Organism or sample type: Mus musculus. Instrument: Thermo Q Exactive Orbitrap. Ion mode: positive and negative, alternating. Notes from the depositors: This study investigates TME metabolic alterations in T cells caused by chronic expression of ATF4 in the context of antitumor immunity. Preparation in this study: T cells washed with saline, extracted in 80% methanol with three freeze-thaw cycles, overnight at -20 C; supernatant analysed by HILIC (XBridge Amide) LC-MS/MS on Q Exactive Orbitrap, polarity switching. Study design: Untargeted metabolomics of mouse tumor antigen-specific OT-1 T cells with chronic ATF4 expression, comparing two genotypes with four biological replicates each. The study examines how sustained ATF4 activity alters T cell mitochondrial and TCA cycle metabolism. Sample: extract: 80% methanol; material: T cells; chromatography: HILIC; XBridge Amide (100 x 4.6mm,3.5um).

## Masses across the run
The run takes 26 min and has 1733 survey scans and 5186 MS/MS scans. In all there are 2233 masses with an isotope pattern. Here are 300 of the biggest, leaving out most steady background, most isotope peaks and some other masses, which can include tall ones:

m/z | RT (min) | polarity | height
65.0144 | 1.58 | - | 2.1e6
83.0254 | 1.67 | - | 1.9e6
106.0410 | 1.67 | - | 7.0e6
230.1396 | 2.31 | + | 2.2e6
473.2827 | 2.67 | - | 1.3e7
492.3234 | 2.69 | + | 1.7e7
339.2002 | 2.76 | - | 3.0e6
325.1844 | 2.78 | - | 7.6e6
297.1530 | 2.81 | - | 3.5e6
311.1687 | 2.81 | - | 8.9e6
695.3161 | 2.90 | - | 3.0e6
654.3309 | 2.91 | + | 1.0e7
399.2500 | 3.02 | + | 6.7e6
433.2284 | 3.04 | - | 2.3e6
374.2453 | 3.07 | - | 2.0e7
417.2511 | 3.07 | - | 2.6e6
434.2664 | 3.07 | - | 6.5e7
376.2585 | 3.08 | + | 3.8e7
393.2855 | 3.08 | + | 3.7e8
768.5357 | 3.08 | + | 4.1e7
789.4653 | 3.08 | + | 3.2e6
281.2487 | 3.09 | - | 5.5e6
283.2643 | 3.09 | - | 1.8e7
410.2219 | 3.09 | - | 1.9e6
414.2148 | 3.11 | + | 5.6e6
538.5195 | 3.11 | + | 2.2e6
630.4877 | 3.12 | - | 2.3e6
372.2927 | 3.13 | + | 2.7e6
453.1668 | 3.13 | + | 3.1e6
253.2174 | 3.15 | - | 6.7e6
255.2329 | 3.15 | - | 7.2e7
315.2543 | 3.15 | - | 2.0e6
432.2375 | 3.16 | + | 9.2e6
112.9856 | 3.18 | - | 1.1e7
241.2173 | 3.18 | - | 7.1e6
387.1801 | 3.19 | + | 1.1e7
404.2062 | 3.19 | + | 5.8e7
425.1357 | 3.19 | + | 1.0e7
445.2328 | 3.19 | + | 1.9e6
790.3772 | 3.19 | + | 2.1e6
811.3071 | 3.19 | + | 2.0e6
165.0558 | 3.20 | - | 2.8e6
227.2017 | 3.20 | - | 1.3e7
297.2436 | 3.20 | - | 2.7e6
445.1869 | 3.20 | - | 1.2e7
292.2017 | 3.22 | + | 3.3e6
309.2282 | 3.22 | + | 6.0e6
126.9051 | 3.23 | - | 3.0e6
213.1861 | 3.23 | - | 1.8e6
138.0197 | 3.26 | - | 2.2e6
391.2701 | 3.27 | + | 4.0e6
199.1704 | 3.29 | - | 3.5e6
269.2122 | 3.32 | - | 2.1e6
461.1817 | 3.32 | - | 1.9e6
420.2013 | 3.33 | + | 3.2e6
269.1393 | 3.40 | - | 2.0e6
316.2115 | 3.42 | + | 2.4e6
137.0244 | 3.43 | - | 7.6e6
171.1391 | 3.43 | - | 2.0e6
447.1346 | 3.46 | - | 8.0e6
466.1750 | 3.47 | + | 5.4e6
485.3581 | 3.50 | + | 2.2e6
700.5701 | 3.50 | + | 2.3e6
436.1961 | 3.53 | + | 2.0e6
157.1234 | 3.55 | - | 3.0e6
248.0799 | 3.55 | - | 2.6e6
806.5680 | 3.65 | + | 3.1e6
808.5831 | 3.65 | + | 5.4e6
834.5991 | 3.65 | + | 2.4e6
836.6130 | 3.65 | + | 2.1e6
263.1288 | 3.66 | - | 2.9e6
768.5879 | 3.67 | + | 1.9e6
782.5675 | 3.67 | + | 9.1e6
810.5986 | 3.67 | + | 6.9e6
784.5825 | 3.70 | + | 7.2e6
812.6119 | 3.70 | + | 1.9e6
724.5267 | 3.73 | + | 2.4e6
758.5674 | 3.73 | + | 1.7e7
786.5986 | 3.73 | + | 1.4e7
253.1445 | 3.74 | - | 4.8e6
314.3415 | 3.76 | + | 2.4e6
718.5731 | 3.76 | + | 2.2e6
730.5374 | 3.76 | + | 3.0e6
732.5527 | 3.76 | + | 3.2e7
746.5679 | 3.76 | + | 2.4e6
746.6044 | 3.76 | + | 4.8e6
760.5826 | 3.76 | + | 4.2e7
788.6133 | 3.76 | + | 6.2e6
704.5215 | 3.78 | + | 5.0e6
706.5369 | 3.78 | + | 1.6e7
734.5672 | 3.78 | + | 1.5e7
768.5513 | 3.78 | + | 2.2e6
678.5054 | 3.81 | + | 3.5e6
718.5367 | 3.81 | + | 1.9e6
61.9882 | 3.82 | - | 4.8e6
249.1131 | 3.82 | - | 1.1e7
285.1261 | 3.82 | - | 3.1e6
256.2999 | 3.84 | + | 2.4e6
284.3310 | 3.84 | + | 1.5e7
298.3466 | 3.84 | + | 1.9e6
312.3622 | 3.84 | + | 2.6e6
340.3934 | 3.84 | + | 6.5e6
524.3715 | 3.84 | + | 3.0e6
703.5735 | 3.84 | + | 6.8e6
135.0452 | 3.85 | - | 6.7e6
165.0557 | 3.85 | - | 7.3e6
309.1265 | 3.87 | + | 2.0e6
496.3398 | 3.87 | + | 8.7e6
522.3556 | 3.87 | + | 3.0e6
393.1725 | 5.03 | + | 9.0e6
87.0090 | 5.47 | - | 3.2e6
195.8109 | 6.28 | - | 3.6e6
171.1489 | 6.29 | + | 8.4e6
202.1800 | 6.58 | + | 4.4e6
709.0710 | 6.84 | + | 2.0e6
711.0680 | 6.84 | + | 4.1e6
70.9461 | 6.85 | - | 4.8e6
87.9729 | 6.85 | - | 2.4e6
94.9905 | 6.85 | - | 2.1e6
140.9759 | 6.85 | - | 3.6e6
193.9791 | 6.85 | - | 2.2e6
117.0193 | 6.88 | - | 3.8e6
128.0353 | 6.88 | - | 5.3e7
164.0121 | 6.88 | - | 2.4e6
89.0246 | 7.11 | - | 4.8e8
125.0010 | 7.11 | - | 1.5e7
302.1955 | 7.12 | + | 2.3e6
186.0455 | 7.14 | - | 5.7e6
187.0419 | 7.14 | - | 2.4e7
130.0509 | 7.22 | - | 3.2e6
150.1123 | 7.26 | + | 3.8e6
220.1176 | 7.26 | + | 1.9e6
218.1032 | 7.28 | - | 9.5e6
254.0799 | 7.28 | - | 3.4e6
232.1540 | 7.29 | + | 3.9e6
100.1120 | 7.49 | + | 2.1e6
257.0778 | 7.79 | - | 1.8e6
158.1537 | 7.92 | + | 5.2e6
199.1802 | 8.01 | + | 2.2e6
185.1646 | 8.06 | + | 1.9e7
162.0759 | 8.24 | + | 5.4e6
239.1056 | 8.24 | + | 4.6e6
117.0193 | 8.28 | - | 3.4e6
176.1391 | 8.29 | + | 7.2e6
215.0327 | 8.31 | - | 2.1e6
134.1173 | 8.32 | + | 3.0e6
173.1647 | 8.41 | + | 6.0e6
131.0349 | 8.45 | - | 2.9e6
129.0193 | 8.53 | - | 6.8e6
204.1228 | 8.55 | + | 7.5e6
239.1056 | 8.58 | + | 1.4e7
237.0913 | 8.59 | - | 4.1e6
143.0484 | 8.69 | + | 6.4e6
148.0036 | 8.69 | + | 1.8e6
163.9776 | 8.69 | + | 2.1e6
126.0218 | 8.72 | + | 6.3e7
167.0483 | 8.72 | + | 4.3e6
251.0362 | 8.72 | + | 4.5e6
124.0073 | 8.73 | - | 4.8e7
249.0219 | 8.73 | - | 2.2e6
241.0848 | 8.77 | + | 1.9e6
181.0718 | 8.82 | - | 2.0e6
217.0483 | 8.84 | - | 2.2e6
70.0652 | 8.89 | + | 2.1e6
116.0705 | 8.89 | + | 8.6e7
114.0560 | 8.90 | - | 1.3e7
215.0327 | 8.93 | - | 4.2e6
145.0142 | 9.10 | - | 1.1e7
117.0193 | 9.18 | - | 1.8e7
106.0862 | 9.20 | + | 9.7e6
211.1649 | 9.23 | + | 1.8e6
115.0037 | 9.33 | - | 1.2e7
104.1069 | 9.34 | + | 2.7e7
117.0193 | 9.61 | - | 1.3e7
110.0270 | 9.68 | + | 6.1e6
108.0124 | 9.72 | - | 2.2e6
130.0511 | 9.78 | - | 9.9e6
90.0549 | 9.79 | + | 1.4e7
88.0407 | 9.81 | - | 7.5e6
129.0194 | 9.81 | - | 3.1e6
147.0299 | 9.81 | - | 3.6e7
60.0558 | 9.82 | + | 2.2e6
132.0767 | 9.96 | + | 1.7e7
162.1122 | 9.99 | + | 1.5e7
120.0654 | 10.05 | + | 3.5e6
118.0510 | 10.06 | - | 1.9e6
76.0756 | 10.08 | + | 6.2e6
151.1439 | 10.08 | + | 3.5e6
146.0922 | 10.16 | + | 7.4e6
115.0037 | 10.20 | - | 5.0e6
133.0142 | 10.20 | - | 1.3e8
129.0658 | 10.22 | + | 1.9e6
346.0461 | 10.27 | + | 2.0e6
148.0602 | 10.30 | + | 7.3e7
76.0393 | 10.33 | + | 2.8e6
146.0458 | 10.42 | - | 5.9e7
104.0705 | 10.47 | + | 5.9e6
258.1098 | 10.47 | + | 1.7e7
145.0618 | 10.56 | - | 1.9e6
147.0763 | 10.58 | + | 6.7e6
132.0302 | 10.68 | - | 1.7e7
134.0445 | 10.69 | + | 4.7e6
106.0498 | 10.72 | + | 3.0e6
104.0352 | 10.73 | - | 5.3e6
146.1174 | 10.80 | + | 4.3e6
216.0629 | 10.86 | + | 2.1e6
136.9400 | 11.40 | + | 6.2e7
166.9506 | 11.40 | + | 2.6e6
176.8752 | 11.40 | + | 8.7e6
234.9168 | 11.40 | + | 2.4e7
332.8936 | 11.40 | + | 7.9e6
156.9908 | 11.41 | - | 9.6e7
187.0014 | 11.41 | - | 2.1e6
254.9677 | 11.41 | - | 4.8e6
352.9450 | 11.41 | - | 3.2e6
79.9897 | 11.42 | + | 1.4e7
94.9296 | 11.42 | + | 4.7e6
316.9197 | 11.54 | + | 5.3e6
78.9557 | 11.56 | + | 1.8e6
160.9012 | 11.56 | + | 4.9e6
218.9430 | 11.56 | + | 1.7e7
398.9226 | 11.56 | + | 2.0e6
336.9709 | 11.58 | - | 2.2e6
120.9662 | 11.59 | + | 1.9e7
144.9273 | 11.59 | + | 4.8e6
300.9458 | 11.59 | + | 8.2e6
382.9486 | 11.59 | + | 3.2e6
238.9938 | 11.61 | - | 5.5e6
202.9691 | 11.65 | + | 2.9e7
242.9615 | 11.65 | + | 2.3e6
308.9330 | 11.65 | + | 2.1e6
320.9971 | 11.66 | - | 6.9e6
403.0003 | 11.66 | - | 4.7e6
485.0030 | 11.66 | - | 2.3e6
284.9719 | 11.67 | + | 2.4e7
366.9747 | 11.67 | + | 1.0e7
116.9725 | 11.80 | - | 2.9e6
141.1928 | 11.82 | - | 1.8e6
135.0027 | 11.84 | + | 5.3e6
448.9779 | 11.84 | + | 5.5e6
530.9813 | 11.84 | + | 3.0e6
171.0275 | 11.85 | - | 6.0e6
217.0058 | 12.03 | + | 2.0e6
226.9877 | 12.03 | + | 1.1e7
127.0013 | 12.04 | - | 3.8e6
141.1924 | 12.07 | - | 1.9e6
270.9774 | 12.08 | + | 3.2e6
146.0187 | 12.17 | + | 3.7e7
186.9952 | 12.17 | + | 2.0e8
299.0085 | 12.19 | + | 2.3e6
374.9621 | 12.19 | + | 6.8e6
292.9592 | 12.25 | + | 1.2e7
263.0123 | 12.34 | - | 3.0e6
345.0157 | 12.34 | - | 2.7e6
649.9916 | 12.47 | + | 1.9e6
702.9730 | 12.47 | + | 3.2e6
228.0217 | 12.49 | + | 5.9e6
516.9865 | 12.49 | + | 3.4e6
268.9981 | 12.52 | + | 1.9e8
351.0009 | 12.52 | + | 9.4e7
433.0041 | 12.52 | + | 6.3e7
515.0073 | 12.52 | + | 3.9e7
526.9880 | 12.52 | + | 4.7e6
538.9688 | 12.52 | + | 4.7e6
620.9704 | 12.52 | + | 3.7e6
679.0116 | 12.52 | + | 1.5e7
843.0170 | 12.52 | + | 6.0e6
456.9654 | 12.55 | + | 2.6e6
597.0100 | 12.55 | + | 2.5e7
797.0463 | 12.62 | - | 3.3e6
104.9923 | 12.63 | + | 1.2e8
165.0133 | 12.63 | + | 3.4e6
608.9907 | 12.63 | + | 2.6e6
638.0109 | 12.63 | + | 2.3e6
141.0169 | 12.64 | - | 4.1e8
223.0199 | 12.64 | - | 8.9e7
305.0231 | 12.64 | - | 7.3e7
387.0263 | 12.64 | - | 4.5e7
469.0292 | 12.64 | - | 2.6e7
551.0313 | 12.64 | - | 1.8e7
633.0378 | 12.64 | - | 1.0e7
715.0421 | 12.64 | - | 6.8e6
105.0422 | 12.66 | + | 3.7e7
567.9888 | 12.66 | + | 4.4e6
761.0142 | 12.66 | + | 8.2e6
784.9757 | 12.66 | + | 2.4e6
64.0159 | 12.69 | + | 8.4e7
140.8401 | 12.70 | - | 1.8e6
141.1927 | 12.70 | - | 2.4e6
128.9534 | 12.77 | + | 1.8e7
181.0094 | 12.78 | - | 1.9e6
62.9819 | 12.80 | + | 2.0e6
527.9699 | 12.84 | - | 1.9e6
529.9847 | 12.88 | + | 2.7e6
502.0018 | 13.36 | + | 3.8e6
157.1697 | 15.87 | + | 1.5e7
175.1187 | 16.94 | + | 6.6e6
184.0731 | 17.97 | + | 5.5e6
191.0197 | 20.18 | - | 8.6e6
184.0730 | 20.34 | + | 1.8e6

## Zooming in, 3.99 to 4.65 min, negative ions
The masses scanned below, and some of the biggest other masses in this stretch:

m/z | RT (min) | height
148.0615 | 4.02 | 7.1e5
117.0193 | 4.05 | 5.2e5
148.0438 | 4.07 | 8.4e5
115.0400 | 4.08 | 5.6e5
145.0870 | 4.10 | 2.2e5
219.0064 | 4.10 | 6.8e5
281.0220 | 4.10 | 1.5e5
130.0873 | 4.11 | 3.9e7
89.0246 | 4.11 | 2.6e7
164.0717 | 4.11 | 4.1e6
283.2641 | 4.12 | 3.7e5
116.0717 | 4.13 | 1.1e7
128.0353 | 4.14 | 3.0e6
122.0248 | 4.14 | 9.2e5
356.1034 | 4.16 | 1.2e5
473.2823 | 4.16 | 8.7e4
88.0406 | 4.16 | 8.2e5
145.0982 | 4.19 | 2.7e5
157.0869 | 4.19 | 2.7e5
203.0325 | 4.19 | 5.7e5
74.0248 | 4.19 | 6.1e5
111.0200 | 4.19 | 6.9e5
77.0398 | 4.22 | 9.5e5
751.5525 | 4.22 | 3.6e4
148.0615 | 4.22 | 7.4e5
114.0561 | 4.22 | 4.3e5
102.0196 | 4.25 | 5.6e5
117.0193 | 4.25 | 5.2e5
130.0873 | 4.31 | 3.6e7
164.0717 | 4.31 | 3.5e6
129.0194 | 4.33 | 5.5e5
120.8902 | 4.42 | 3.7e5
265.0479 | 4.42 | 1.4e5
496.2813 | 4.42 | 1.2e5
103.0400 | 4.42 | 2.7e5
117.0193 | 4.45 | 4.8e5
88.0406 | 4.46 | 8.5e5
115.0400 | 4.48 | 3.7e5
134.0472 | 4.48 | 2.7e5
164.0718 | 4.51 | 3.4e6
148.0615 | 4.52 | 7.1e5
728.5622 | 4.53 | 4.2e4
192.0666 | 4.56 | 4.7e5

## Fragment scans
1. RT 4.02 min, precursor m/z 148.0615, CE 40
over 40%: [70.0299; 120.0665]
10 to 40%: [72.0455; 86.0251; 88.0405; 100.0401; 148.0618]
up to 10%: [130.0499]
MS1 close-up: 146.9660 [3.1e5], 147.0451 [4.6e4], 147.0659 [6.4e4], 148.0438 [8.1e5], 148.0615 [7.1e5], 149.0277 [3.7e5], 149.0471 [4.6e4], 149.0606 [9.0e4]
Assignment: Peaks explained: 120.0665 C4H10NO3-, 100.0401 C4H6NO2-, 88.0405 C3H6NO2-, 86.0251 C3H4NO2-, 72.0455 C3H6NO-, 70.0299 C3H4NO-. The ion is C5H10NO4-.

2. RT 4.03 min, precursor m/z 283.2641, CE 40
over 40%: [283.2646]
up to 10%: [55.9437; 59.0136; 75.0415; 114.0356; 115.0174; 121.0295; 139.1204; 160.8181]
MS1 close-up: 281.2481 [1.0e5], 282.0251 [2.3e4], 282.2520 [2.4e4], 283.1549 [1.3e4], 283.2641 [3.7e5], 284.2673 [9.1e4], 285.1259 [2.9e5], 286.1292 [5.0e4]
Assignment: C18H35O2-; most likely C18H36O2 as [M-H]-. No structure assigned.

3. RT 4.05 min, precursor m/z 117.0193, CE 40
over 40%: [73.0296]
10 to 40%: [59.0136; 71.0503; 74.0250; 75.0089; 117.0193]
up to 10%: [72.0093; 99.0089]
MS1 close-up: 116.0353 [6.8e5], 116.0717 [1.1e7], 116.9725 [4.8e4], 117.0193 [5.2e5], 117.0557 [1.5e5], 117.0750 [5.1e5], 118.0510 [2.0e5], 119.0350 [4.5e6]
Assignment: Peaks explained: 99.0089 C4H3O3-, 75.0089 C2H3O3-, 73.0296 C3H5O2-, 59.0136 C2H3O2-. The ion is C4H5O4-.

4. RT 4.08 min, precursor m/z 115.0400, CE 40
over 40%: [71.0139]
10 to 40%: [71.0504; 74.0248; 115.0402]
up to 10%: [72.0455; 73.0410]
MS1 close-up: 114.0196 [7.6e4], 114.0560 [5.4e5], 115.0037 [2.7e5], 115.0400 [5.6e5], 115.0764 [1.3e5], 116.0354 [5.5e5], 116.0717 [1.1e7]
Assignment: C5H7O3-; most likely C5H8O3 as [M-H]-. No structure assigned.

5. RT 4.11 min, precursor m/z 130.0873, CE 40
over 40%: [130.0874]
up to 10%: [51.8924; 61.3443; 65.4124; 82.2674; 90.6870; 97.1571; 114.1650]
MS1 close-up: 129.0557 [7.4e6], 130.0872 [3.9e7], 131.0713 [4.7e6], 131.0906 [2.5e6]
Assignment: The ion is C6H12NO2-. This scan alone may not settle the call.

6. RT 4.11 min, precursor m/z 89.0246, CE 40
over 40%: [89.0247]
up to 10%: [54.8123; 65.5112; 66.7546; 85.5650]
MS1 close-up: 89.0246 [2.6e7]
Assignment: Ion formula probably C3H5O3-. This scan alone may not settle the call.

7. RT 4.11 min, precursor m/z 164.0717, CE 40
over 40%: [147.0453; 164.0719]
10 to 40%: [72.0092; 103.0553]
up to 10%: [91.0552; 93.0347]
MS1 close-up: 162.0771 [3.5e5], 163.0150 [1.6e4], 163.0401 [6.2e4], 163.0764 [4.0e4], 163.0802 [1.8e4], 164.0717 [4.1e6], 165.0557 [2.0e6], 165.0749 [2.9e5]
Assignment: Fragments: 147.0453 C9H7O2-, 103.0553 C8H7-, 93.0347 C6H5O-, 91.0552 C7H7-, 72.0092 C2H2NO2-. [M-H]- of C9H11NO2: Phenylalanine, NC(Cc1ccccc1)C(=O)O, or an isomer much like it. Likely class: Carboxylic acids and derivatives.
Structure candidates for C9H11NO2 [M-H]-, most likely first:
- Phenylalanine, NC(Cc1ccccc1)C(=O)O, p=48%
- other, p=52%

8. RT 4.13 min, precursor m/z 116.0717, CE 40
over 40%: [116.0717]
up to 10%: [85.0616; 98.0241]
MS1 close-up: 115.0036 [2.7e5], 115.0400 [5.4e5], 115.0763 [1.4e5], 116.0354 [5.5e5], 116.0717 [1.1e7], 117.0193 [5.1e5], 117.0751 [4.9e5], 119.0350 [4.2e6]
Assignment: The ion is C5H10NO2-. This scan alone may not settle the call.

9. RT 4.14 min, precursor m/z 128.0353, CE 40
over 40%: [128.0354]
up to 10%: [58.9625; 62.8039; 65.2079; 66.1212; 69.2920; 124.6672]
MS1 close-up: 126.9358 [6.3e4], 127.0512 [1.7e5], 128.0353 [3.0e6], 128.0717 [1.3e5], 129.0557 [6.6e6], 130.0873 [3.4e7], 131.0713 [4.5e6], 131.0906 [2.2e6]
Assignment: The ion is C5H6NO3-. This scan alone may not settle the call.

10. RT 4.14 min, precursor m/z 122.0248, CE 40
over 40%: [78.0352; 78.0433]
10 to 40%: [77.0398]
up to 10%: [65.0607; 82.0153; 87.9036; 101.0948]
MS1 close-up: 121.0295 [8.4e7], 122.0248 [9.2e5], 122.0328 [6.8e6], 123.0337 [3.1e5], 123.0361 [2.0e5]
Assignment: Mass differences fit CO2 to 78.0352. By mass alone: 78.0352 C5H4N-. No confident formula. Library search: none. The spectrum may be mixed.

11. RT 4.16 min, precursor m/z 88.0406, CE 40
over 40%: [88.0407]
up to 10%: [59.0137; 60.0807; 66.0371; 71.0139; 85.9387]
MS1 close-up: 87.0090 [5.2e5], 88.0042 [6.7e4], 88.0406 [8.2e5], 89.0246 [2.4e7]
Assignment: Mass differences fit NH3 to 71.0139. Assigned ions: 71.0139 C3H3O2-, 59.0137 C2H3O2-. C3H6NO2-; most likely C3H7NO2 as [M-H]-. No structure assigned.
Structure candidates for C3H7NO2 [M-H]-, most likely first:
- beta-Alanine, NCCC(=O)O, p=41%
- other, p=59%

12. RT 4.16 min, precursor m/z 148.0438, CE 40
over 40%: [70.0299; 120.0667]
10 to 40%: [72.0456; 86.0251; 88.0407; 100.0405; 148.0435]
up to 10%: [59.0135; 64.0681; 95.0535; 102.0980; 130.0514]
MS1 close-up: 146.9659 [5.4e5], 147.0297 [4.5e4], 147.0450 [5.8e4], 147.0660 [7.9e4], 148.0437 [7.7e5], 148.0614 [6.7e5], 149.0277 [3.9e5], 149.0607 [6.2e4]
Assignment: Mass differences fit CH4S to 100.0405. Assigned ions: 72.0456 C3H6NO-, 70.0299 C3H4NO-. The ion is C5H10NO2S-. Likely class: Carboxylic acids and derivatives.

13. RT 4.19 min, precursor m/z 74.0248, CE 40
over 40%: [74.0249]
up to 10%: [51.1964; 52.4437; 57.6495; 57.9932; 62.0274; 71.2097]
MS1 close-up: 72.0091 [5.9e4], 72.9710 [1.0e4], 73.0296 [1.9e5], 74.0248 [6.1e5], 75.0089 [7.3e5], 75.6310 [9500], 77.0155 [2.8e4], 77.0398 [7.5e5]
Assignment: Ion formula probably C2H4NO2-.

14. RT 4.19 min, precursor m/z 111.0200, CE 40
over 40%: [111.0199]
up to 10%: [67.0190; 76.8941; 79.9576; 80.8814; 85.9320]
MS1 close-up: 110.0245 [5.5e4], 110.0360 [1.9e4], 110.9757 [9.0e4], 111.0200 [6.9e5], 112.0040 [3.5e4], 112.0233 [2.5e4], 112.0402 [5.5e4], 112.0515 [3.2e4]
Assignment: Ion formula probably C4H3N2O2-.

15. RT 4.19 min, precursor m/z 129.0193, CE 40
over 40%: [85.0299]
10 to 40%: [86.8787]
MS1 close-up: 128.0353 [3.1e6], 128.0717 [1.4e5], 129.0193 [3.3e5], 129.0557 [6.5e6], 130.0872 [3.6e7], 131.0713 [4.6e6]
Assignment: Mass differences fit CO2 to 85.0299. C5H5O4-; most likely C5H6O4 as [M-H]-. No structure assigned. This scan alone may not settle the call. The spectrum may be mixed.
Structure candidates for C5H6O4 [M-H]-, most likely first:
- Itaconic acid, C=C(CC(=O)O)C(=O)O, p=11%
- other, p=89%

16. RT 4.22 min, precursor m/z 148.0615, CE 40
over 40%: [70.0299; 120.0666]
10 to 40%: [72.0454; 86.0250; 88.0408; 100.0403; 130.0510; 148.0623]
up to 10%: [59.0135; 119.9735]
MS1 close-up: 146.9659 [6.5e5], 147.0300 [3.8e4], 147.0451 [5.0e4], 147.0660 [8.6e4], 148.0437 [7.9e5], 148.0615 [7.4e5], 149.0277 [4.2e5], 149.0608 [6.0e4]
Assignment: Assigned product ions: 130.0510 C5H8NO3-, 120.0666 C4H10NO3-, 88.0408 C3H6NO2-, 86.0250 C3H4NO2-, 72.0454 C3H6NO-, 70.0299 C3H4NO-. The ion is C5H10NO4-.

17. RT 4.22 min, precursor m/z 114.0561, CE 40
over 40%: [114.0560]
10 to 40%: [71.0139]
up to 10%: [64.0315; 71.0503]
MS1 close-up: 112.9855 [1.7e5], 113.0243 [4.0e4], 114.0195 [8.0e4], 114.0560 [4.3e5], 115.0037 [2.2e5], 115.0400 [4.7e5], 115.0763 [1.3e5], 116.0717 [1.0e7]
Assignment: Mass differences fit HNCO to 71.0503. Assigned ions: 71.0503 C4H7O-, 71.0139 C3H3O2-. C5H8NO2-; most likely C5H9NO2 as [M-H]-. No structure assigned.

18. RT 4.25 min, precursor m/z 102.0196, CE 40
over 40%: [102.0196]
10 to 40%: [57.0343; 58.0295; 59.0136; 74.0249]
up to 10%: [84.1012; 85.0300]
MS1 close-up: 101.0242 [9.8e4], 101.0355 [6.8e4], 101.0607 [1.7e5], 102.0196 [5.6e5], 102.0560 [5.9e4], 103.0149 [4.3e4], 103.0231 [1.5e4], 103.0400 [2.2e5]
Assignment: Mass differences fit CO to 74.0249, HNCO to 59.0136, CO2 to 58.0295. Assigned product ions: 74.0249 C2H4NO2-, 59.0136 C2H3O2-, 58.0295 C2H4NO-. Tentatively N-formylglycine, O=CNCC(=O)O (C3H5NO3, [M-H]-). Likely class: Carboxylic acids and derivatives.
Structure candidates for C3H5NO3 [M-H]-, most likely first:
- N-formylglycine, O=CNCC(=O)O, p=69%
- other, p=31%

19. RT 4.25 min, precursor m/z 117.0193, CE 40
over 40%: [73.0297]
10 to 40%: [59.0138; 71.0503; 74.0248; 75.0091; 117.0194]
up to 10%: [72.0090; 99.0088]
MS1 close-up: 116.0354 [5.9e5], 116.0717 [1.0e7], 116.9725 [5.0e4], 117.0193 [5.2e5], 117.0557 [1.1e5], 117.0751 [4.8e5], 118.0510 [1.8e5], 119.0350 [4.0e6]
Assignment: The ion is C4H5O4-.

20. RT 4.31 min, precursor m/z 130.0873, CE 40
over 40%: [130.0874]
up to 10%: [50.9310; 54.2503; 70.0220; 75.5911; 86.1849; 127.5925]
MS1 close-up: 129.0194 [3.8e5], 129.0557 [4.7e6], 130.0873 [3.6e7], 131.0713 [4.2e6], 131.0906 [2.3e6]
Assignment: The ion is C6H12NO2-. This scan alone may not settle the call.

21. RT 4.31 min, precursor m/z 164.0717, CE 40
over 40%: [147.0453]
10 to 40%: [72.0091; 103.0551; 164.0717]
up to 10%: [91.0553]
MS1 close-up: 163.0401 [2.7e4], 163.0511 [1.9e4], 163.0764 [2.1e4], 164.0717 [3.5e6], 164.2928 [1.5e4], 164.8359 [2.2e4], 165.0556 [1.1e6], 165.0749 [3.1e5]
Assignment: Fragments: 147.0453 C9H7O2-, 103.0551 C8H7-, 91.0553 C7H7-, 72.0091 C2H2NO2-. [M-H]- of C9H11NO2: Phenylalanine, NC(Cc1ccccc1)C(=O)O, or an isomer much like it.
Structure candidates for C9H11NO2 [M-H]-, most likely first:
- Phenylalanine, NC(Cc1ccccc1)C(=O)O, p=48%
- other, p=52%

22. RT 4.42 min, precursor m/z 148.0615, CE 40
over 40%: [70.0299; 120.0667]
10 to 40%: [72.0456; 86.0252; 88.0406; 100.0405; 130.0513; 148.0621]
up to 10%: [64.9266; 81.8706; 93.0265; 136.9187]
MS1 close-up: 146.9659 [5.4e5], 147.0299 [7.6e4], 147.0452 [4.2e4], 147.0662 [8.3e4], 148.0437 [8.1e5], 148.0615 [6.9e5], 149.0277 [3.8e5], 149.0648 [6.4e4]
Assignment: Fragments: 120.0667 C4H10NO3-, 72.0456 C3H6NO-, 70.0299 C3H4NO-. The ion is C5H10NO4-.

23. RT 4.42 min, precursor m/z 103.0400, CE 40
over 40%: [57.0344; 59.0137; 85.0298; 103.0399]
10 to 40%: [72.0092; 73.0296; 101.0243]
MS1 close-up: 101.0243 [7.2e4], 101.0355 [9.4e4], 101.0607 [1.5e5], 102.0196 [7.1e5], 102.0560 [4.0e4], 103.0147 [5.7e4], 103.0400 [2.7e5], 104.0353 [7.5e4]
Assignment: Fragments: 85.0298 C4H5O2-, 73.0296 C3H5O2-, 59.0137 C2H3O2-, 57.0344 C3H5O-. The ion is C4H7O3-.

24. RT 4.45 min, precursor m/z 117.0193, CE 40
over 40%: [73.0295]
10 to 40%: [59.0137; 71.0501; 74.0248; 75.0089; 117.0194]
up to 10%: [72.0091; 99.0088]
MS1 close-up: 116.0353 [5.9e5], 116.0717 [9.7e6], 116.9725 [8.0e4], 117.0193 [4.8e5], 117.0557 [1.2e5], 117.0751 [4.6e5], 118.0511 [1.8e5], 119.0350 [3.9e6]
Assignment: Peaks explained: 75.0089 C2H3O3-, 73.0295 C3H5O2-, 59.0137 C2H3O2-. The ion is C4H5O4-.

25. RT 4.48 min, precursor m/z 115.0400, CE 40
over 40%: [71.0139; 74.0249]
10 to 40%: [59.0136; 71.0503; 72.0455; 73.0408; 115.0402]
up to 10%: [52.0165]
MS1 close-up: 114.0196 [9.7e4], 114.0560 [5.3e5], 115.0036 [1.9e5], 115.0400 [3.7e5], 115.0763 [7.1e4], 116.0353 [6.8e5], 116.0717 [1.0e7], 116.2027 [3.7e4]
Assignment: Peaks explained: 71.0503 C4H7O-, 71.0139 C3H3O2-, 59.0136 C2H3O2-. C5H7O3-; most likely C5H8O3 as [M-H]-. No structure assigned.

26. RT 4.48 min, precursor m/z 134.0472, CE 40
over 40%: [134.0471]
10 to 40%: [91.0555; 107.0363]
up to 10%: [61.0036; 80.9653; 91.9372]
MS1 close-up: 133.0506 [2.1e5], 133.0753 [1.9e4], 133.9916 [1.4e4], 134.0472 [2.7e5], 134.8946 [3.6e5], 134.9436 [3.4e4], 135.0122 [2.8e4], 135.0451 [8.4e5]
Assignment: Mass differences fit HCN to 107.0363. The ion is C5H4N5-.

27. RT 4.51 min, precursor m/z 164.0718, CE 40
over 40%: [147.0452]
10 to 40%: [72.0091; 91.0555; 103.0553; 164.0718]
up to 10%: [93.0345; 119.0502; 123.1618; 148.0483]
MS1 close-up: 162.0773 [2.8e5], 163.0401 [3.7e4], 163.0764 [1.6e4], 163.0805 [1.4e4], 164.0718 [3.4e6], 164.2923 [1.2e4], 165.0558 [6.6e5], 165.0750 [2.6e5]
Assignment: Assigned ions: 147.0452 C9H7O2-, 103.0553 C8H7-, 91.0555 C7H7-, 72.0091 C2H2NO2-. [M-H]- of C9H11NO2: Phenylalanine, NC(Cc1ccccc1)C(=O)O, or an isomer much like it. Likely class: Carboxylic acids and derivatives.
Structure candidates for C9H11NO2 [M-H]-, most likely first:
- Phenylalanine, NC(Cc1ccccc1)C(=O)O, p=47%
- other, p=53%

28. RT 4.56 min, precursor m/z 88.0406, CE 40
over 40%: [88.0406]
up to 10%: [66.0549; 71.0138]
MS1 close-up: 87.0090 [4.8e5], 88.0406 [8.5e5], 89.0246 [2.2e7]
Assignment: Mass differences fit NH3 to 71.0138. [M-H]- of C3H7NO2, probably Alanine, CC(N)C(=O)O. Likely class: Carboxylic acids and derivatives. This scan alone may not settle the call.
Structure candidates for C3H7NO2 [M-H]-, most likely first:
- Alanine, CC(N)C(=O)O, p=77%
- beta-Alanine, NCCC(=O)O, p=5%
- other, p=18%

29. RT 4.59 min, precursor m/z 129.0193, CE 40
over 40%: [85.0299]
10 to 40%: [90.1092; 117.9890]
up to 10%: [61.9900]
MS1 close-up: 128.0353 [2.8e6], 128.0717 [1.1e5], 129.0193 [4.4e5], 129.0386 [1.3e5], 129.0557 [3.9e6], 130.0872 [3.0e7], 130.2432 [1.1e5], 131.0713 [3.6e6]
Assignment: C5H5O4-; most likely C5H6O4 as [M-H]-. No structure assigned.
Structure candidates for C5H6O4 [M-H]-, most likely first:
- Itaconic acid, C=C(CC(=O)O)C(=O)O, p=36%
- Citraconic acid, CC(=CC(=O)O)C(=O)O, p=5%
- other, p=59%

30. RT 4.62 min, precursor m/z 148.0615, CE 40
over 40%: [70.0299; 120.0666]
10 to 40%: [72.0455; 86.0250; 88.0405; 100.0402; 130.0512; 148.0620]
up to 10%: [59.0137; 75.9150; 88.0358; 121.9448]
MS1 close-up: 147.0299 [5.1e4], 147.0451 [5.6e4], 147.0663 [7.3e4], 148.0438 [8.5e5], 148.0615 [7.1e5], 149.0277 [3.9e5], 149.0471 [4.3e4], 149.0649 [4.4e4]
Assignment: Assigned product ions: 120.0666 C4H10NO3-, 100.0402 C4H6NO2-, 88.0405 C3H6NO2-, 86.0250 C3H4NO2-, 72.0455 C3H6NO-, 70.0299 C3H4NO-. The ion is C5H10NO4-.

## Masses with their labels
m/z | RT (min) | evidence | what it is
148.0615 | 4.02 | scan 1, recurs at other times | C5H10NO4- (perhaps background, or a peak's tail)
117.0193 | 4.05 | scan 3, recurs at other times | C4H5O4- (perhaps background, or a peak's tail)
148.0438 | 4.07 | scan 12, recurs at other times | C5H10NO2S- (perhaps background, or a peak's tail)
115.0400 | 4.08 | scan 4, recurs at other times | probably C5H8O3 [M-H]- (perhaps background, or a peak's tail)
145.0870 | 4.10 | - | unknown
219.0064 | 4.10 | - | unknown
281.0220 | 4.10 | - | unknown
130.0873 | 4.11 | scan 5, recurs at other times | probably C6H12NO2- (perhaps background, or a peak's tail)
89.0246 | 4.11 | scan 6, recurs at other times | tentatively C3H5O3- (perhaps background, or a peak's tail)
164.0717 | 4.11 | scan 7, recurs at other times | Phenylalanine or an isomer, C9H11NO2 [M-H]- (perhaps background, or a peak's tail)
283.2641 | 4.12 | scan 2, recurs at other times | probably C18H36O2 [M-H]- (perhaps background, or a peak's tail)
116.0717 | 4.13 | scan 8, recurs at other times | probably C5H10NO2- (perhaps background, or a peak's tail)
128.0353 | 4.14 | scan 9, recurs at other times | probably C5H6NO3- (perhaps background, or a peak's tail)
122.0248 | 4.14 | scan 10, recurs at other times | unknown (perhaps background, or a peak's tail)
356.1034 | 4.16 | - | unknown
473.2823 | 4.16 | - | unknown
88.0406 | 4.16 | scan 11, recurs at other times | probably C3H7NO2 [M-H]- (perhaps background, or a peak's tail)
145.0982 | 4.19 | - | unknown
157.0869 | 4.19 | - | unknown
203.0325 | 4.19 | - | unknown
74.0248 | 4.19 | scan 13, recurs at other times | tentatively C2H4NO2- (perhaps background, or a peak's tail)
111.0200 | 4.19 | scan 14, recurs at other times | tentatively C4H3N2O2- (perhaps background, or a peak's tail)
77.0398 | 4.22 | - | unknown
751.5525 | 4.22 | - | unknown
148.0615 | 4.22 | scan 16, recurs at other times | C5H10NO4- (perhaps background, or a peak's tail)
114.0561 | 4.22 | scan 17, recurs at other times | probably C5H9NO2 [M-H]- (perhaps background, or a peak's tail)
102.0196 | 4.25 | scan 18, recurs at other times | tentatively N-formylglycine, C3H5NO3 [M-H]- (perhaps background, or a peak's tail)
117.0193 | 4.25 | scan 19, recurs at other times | C4H5O4- (perhaps background, or a peak's tail)
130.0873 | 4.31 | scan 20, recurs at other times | probably C6H12NO2- (perhaps background, or a peak's tail)
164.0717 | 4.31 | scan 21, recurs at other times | Phenylalanine or an isomer, C9H11NO2 [M-H]- (perhaps background, or a peak's tail)
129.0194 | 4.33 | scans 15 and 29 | probably C5H6O4 [M-H]- (the spectrum may be mixed)
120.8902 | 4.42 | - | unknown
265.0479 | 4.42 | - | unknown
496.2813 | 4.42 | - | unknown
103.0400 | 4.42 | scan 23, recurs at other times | C4H7O3- (perhaps background, or a peak's tail)
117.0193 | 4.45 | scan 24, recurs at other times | C4H5O4- (perhaps background, or a peak's tail)
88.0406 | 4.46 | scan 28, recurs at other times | likely Alanine, C3H7NO2 [M-H]- (perhaps background, or a peak's tail)
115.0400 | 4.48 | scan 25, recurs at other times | probably C5H8O3 [M-H]- (perhaps background, or a peak's tail)
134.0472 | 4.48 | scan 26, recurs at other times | probably C5H4N5- (perhaps background, or a peak's tail)
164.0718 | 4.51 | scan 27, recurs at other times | Phenylalanine or an isomer, C9H11NO2 [M-H]- (perhaps background, or a peak's tail)
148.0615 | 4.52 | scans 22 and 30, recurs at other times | C5H10NO4- (perhaps background, or a peak's tail)
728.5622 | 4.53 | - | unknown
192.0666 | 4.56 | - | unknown